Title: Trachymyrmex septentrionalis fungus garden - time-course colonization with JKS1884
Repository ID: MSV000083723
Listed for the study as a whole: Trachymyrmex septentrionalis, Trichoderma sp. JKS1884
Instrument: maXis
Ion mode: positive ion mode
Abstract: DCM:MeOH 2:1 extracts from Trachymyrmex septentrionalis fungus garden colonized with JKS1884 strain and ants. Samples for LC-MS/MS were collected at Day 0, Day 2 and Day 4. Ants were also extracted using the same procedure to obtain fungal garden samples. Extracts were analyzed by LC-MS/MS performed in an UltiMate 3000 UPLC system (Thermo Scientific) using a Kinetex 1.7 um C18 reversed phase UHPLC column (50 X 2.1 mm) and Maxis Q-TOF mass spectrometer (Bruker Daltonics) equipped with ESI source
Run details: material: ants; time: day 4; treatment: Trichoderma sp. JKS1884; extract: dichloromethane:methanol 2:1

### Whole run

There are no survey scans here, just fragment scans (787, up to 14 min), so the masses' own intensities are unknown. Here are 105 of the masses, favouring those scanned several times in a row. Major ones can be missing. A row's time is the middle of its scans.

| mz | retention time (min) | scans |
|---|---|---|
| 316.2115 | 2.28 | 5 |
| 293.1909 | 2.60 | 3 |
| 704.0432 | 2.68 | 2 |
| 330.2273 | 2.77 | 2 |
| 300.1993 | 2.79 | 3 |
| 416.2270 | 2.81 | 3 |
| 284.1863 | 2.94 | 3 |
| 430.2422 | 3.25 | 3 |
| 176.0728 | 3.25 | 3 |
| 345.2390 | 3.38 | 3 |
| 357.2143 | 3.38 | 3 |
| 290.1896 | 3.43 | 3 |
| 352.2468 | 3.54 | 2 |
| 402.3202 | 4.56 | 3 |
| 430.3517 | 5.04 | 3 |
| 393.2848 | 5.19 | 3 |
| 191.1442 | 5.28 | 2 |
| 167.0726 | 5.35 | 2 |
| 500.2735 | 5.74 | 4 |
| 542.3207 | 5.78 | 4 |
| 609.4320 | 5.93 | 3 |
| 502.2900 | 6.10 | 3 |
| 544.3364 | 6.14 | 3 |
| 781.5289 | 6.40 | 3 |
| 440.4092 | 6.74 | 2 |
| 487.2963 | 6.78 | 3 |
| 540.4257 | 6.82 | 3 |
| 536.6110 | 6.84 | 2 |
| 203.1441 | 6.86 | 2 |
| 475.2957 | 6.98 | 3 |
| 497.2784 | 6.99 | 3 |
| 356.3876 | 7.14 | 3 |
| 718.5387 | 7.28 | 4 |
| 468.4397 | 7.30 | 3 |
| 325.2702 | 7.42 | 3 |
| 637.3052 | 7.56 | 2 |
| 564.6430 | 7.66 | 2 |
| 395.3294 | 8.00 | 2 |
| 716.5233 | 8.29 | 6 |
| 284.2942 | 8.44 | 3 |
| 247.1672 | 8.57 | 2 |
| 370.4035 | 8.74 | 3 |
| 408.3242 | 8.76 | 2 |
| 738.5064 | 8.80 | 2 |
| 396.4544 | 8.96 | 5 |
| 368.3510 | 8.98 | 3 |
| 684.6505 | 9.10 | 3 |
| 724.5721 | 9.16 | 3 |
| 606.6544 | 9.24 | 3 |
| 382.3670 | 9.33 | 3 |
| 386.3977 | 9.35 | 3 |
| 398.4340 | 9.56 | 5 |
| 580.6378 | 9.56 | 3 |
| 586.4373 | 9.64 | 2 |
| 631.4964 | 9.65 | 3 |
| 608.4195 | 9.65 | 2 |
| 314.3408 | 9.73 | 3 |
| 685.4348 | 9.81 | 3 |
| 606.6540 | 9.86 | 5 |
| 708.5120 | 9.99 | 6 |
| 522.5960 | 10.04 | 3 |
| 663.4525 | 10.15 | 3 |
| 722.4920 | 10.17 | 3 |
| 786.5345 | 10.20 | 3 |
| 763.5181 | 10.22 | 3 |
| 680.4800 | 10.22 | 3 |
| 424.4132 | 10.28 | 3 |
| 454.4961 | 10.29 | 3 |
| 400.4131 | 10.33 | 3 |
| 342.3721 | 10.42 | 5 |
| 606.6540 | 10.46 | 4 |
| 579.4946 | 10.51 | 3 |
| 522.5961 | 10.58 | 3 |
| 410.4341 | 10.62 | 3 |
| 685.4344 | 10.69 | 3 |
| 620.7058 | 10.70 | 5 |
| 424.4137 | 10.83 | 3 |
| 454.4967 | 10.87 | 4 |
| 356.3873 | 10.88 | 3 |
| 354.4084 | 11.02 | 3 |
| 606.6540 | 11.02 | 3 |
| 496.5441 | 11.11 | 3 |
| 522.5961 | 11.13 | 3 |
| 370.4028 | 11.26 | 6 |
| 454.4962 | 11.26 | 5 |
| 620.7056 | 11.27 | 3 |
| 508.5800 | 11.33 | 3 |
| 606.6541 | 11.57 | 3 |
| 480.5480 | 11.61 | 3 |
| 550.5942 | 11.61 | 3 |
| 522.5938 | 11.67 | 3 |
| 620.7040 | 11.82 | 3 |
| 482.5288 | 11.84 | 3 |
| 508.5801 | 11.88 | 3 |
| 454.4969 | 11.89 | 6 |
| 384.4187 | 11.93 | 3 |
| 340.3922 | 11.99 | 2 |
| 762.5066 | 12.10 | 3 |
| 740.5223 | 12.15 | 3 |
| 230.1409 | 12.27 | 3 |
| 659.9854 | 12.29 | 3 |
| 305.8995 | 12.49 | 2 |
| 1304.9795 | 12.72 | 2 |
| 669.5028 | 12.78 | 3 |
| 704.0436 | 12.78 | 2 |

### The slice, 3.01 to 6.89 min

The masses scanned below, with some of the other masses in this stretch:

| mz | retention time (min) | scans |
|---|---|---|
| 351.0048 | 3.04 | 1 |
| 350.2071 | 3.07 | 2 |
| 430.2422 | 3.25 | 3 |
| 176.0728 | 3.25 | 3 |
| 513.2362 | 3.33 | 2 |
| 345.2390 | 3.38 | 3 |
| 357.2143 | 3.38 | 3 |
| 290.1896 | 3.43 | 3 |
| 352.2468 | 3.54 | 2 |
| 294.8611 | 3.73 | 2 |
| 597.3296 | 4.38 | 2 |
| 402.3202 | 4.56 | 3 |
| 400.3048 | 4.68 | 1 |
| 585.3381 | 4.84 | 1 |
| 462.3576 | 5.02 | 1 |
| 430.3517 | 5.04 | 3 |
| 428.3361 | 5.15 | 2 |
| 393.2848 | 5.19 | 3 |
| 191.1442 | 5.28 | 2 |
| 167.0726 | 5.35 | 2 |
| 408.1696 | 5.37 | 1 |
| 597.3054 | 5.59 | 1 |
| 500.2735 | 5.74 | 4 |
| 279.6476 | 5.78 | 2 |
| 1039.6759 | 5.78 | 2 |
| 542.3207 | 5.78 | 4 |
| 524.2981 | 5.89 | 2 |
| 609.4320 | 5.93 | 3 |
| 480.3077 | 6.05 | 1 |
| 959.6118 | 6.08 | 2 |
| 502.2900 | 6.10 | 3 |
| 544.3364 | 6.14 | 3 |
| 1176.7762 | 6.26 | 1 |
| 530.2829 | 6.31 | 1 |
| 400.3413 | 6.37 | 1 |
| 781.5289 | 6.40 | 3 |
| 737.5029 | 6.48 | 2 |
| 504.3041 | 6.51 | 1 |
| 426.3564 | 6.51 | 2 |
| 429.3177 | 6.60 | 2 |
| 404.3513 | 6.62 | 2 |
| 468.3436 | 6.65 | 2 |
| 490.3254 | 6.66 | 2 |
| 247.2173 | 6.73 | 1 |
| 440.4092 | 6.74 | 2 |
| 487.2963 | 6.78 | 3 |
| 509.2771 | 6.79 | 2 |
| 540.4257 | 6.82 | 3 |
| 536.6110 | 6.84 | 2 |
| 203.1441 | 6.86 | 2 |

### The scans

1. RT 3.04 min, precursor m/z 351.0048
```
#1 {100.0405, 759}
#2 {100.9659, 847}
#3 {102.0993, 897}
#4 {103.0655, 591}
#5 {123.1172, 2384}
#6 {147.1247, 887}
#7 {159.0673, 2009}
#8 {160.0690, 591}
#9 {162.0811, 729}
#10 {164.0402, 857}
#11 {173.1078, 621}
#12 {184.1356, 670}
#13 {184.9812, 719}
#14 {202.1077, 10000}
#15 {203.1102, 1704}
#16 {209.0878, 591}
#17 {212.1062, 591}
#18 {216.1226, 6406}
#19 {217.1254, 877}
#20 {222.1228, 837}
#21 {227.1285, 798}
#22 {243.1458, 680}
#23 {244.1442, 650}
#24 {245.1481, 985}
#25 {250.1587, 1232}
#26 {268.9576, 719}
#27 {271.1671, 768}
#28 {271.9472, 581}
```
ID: Fragments with one fitting formula: 147.1247 C5H15N4O+, 123.1172 C9H15+, 100.0405 C4H6NO2+.

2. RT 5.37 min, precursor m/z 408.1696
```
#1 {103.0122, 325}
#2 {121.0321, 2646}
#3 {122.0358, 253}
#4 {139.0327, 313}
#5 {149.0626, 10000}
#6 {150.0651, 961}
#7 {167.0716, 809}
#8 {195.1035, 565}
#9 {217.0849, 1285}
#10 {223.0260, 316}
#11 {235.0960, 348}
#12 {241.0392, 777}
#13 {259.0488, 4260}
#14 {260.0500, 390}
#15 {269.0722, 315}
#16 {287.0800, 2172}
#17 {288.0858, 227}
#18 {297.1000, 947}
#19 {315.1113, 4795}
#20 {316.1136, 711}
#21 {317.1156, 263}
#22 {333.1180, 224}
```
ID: Not annotated.

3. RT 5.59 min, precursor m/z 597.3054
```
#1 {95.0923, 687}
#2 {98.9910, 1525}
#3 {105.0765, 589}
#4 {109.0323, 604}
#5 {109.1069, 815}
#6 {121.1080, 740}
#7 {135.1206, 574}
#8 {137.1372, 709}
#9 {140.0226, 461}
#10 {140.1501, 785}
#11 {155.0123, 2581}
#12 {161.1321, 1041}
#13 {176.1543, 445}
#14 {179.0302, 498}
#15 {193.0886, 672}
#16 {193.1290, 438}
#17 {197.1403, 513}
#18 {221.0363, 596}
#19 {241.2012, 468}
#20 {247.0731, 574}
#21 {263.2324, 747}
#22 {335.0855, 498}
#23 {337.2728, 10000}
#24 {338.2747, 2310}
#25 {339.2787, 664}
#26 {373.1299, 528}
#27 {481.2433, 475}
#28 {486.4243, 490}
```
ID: Ion formula probably C27H50O12P+. A better scan would help confirm this.

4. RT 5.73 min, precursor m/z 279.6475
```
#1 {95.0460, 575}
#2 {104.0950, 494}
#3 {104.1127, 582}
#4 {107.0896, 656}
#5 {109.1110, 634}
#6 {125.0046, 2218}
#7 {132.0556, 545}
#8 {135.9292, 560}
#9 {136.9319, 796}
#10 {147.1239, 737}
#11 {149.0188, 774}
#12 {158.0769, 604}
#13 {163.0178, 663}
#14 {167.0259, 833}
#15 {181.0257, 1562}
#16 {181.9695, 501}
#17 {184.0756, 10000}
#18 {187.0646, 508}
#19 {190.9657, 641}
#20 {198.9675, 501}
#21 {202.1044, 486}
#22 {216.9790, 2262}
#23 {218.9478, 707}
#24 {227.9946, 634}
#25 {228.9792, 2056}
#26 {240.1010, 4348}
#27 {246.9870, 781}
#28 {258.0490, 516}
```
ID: Not annotated.

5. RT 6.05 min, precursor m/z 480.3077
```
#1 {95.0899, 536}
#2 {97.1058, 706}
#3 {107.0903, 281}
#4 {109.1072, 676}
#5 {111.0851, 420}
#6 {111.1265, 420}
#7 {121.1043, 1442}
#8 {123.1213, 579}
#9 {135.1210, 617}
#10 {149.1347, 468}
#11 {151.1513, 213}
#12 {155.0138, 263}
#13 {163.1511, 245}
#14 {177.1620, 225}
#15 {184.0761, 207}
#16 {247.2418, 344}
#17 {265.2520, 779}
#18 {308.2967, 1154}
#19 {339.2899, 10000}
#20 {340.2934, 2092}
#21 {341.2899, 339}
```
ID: Fragments are those of a lysophosphatidylethanolamine. Mass fits LPE 18:1, C23H46NO7P, as [M+H]+.
Fragment ions: 339.2899 C21H39O3+ (loss of C2H8NO4P); 308.2967 C20H38NO+ (loss of C3H9O6P)

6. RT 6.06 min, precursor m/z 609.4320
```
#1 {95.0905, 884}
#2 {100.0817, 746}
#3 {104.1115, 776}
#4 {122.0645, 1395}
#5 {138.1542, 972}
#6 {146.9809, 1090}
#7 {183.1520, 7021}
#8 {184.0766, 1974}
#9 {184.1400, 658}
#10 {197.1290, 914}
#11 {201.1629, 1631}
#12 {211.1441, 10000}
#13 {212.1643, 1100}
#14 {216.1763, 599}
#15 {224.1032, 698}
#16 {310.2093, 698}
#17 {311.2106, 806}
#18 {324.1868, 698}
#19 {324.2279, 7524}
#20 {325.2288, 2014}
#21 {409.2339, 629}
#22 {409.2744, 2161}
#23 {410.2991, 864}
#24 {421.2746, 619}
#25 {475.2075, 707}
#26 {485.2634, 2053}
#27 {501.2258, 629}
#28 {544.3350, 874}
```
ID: Ion formula probably C31H57N6O6+. (p = 0.56).
Possible structures for C31H56N6O6 [M+H]+ (probability): CCC(C)C(NC(=O)C1CCCN1)C(=O)NC(CC(C)C)C(=O)NC(C)(C)C(=O)N1CCCC1C(=O)NC(CO)C(C)C, p=32%; none of these, p=68%
Fragment ions: 410.2991 C17H40N5O6+ (loss of C14H17N); 409.2744 C22H37N2O5+; 409.2339 C21H33N2O6+; 310.2093 C11H28N5O5+; 224.1032 C10H14N3O3+; 216.1763 C15H22N+; 197.1290 C10H17N2O2+; 184.0766 C12H10NO+; 146.9809 C3HNO6+•

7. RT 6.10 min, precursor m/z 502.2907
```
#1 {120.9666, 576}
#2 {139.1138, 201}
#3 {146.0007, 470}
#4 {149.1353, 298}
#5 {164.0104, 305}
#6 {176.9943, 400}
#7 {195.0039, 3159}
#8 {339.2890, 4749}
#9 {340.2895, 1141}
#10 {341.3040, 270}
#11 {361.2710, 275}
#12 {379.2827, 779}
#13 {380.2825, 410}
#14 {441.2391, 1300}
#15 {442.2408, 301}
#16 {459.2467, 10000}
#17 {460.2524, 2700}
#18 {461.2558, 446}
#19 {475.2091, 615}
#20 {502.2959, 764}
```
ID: Elutes with scan 5, and together they fit one molecule, C23H46NO7P, as [M+H]+ there and [M+Na]+ here. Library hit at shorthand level: LPE 18:1 | C23H46NO7P | [M+Na]+.
Fragment ions: 502.2959 C23H46NNaO7P+ (precursor); 441.2391 C21H39NaO6P+ (loss of C2H7NO); 380.2825 C22H38NO4+; 379.2827 C21H40NaO4+ (loss of C2H6NO3P); 195.0039 C3H9NaO6P+; 176.9943 C3H7NaO5P+; 146.0007 C4H5NO3P+

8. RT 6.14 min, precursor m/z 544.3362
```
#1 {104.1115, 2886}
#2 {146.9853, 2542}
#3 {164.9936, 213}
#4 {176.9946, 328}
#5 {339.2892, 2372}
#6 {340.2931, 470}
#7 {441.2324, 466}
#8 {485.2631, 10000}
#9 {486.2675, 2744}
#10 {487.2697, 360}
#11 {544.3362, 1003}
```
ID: Likely formula C26H52NO7P ([M+Na]+, ion C26H52NNaO7P+). (p = 0.98). Likely class: Glycerophospholipids.
Fragment ions: 544.3362 C26H52NNaO7P+ (precursor); 485.2631 C23H43NaO7P+ (loss of C3H9N); 146.9853 C4H4O4P+

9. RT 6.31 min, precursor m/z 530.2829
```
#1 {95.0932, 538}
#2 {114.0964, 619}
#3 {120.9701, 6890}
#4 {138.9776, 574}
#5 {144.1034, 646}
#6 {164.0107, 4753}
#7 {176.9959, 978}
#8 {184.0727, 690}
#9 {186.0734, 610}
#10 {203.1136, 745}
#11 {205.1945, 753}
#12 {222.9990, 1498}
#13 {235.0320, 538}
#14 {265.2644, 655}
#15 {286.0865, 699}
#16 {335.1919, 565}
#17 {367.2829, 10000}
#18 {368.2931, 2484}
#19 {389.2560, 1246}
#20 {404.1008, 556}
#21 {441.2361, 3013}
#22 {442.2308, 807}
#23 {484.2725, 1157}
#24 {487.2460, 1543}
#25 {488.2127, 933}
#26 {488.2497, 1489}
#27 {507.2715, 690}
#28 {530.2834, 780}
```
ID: Ion formula C24H46NNaO8P+; adduct and structure open. (p = 0.96).
Fragment ions: 530.2834 C24H46NNaO8P+ (precursor); 487.2460 C22H41NaO8P+ (loss of C2H5N); 367.2829 C20H40NaO4+ (loss of C4H6NO4P); 222.9990 C4H9NaO7P+; 186.0734 C6H13NNaO4+; 144.1034 C7H14NO2+; 120.9701 C2H2O4P+

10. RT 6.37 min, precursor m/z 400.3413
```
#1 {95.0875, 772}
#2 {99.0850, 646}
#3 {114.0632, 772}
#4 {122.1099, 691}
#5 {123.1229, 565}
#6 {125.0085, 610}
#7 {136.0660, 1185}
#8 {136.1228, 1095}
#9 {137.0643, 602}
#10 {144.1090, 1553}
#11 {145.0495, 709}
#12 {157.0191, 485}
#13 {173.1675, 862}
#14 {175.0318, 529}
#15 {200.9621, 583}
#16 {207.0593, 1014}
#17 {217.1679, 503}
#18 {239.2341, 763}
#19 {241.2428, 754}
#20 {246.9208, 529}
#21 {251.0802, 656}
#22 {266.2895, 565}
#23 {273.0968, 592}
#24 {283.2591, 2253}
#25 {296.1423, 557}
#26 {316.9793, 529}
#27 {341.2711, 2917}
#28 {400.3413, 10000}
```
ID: Ion formula C23H46NO4+; adduct and structure open.

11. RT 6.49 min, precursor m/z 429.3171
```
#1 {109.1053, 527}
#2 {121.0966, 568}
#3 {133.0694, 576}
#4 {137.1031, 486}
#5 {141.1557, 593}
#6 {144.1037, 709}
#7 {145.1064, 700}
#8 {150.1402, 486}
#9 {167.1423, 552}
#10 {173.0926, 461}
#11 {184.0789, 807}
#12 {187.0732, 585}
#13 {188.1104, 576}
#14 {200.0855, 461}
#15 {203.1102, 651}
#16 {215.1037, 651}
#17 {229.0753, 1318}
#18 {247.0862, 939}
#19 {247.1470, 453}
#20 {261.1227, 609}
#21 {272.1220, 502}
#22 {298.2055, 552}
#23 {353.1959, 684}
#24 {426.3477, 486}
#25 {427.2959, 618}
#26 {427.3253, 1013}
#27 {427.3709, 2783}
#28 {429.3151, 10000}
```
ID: Fragments with one fitting formula: 173.0926 C7H13N2O3+, 144.1037 C7H14NO2+.

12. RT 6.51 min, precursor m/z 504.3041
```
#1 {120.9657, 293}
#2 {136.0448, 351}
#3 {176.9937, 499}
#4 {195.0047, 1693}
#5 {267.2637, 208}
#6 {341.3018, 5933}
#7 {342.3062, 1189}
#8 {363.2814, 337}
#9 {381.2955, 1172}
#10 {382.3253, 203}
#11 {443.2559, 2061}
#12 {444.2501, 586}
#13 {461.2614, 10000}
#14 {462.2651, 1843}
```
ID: Ion formula C23H48NNaO7P+; adduct and structure open. A better scan would help confirm this.

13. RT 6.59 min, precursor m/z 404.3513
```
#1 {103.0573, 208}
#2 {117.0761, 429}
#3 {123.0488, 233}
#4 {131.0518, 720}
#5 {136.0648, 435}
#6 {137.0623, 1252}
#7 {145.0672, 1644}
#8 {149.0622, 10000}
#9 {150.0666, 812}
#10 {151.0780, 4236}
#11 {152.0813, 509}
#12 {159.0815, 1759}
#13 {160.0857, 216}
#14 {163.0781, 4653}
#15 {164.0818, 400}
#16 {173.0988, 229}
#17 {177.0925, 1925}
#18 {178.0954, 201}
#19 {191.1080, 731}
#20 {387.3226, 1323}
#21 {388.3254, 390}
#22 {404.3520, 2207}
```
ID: Level 4: C26H46NO2+.
Fragment ions: 404.3520 C26H46NO2+ (precursor); 191.1080 C12H15O2+; 177.0925 C11H13O2+; 159.0815 C11H11O+

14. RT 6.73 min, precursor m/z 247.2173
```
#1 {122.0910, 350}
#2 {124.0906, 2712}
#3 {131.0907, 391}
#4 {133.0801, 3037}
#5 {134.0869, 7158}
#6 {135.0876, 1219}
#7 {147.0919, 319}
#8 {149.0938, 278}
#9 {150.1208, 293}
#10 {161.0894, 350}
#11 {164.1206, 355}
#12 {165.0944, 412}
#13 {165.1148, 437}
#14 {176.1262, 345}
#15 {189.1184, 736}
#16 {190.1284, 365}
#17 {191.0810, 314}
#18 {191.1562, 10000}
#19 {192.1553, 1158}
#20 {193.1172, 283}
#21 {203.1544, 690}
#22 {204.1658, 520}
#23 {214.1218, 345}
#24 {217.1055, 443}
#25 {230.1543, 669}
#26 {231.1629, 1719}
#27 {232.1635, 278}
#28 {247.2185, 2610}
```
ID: Likely formula C16H26N2 ([M+H]+, ion C16H27N2+).

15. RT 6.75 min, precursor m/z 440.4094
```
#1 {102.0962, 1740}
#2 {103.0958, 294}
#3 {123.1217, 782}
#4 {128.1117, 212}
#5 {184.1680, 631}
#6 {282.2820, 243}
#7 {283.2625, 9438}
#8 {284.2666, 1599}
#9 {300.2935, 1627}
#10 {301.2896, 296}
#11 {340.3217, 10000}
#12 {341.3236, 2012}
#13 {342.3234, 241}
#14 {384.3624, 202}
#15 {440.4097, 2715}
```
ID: Ion formula probably C27H54NO3+. A better scan would help confirm this.

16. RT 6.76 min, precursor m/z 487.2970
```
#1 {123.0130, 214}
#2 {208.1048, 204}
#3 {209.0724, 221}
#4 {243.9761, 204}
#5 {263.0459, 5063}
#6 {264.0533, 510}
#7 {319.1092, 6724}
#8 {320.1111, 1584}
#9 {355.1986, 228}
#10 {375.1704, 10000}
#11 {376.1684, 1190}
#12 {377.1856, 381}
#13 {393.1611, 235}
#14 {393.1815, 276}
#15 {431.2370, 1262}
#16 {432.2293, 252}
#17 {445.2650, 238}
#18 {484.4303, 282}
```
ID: Ion formula probably C29H44O4P+. A better scan would help confirm this.

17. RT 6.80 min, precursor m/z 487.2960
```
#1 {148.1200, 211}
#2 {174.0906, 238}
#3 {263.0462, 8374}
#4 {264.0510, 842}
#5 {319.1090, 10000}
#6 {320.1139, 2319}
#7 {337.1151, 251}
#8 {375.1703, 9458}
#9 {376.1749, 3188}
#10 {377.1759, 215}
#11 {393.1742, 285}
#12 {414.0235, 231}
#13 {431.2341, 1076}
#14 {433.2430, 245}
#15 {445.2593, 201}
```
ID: Ion formula probably C29H44O4P+. A better scan would help confirm this.

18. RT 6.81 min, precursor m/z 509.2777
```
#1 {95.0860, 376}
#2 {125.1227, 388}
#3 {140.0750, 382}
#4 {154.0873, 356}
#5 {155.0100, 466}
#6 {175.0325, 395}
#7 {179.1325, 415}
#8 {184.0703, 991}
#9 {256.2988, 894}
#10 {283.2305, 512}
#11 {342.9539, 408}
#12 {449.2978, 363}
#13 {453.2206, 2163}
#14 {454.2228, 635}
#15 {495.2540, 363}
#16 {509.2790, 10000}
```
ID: Losses from the precursor: C4H8 to 453.2206. Fragments with one fitting formula: 95.0860 C7H11+.

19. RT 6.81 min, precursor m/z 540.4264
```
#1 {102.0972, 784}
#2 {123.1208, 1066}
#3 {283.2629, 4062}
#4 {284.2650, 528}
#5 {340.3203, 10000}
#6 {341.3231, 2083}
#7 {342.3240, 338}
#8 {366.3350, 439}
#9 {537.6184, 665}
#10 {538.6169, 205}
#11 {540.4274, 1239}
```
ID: Ion formula probably C31H58NO6+. A better scan would help confirm this.

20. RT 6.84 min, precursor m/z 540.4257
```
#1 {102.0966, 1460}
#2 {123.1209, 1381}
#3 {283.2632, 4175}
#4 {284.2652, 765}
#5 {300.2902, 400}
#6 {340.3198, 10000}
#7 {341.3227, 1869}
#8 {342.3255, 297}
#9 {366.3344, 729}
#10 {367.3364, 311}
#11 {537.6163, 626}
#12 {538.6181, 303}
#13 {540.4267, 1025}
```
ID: Ion formula probably C31H58NO6+. A better scan would help confirm this.

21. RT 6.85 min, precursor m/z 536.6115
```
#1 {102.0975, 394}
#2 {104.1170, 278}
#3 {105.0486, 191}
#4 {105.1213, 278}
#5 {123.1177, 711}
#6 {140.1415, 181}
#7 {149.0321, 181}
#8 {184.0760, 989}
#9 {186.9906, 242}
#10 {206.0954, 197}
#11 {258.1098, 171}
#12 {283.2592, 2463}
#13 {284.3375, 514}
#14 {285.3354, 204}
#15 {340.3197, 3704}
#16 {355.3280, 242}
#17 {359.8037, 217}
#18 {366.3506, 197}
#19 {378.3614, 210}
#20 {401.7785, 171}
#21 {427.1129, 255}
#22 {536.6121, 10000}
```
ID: Ion formula probably C37H78N+. A better scan would help confirm this.

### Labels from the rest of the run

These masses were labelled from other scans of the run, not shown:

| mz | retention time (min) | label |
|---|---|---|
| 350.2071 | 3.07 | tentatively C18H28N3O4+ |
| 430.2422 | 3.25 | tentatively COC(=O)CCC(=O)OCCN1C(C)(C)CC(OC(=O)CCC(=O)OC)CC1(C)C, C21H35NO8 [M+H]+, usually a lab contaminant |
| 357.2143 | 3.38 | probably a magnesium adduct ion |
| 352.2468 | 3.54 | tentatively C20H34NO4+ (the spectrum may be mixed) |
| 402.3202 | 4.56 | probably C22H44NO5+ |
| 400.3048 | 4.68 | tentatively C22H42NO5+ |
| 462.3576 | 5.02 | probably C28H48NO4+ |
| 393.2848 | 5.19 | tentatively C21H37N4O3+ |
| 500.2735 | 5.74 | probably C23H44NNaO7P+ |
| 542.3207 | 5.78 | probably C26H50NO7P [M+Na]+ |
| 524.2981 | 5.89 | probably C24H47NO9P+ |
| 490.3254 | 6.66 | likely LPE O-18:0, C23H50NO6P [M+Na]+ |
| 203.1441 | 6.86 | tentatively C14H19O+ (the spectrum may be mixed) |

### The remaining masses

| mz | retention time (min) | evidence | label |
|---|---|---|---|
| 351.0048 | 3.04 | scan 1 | unassigned |
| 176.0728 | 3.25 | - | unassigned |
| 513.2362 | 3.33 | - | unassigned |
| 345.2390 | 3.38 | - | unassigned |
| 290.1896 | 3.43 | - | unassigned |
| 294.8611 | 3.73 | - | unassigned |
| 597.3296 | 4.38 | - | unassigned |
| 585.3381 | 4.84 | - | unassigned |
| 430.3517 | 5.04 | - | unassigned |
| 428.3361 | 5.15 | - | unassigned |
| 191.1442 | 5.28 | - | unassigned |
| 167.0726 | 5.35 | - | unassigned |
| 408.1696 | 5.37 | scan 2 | unassigned |
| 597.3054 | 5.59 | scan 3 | tentatively C27H50O12P+ |
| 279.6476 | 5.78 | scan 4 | unassigned |
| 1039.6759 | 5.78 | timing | probably [2M+H]+ of the molecule that gives 542.3207 (C26H50NO7P) |
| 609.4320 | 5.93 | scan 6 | tentatively C31H57N6O6+ |
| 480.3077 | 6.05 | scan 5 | LPE 18:1, C23H46NO7P [M+H]+ |
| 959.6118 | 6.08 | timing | probably [2M+H]+ of the molecule that gives 480.3077 (LPE 18:1) |
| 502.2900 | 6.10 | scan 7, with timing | probably [M+Na]+ of the molecule that gives 480.3077 (LPE 18:1) |
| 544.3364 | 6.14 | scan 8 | probably C26H52NO7P [M+Na]+ |
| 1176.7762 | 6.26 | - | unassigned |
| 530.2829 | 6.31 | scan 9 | C24H46NNaO8P+ |
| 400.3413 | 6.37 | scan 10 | probably C23H46NO4+ |
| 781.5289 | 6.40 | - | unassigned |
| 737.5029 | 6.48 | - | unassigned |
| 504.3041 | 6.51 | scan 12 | probably C23H48NNaO7P+ |
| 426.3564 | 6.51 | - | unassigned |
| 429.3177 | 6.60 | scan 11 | unassigned |
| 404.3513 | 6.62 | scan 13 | C26H46NO2+ |
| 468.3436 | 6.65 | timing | probably [M+H]+ of the molecule that gives 490.3254 (likely LPE O-18:0) |
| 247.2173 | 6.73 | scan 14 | probably C16H26N2 [M+H]+ |
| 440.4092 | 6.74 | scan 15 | tentatively C27H54NO3+ |
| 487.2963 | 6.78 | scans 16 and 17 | tentatively C29H44O4P+ |
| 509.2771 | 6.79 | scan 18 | unassigned |
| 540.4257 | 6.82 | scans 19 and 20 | tentatively C31H58NO6+ |
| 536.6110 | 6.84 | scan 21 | tentatively C37H78N+ |

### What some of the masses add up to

- At 5.78 min, 2 masses probably come from one molecule, C26H50NO7P: 542.3207 [M+Na]+ and 1039.6759 [2M+H]+.
- At 6.05 min, 3 masses probably come from one molecule, LPE 18:1 (C23H46NO7P): 480.3077 [M+H]+, 502.2900 [M+Na]+ and 959.6118 [2M+H]+.
- At 6.66 min, 2 masses probably come from one molecule, likely LPE O-18:0 (C23H50NO6P): 490.3254 [M+Na]+ and 468.3436 [M+H]+.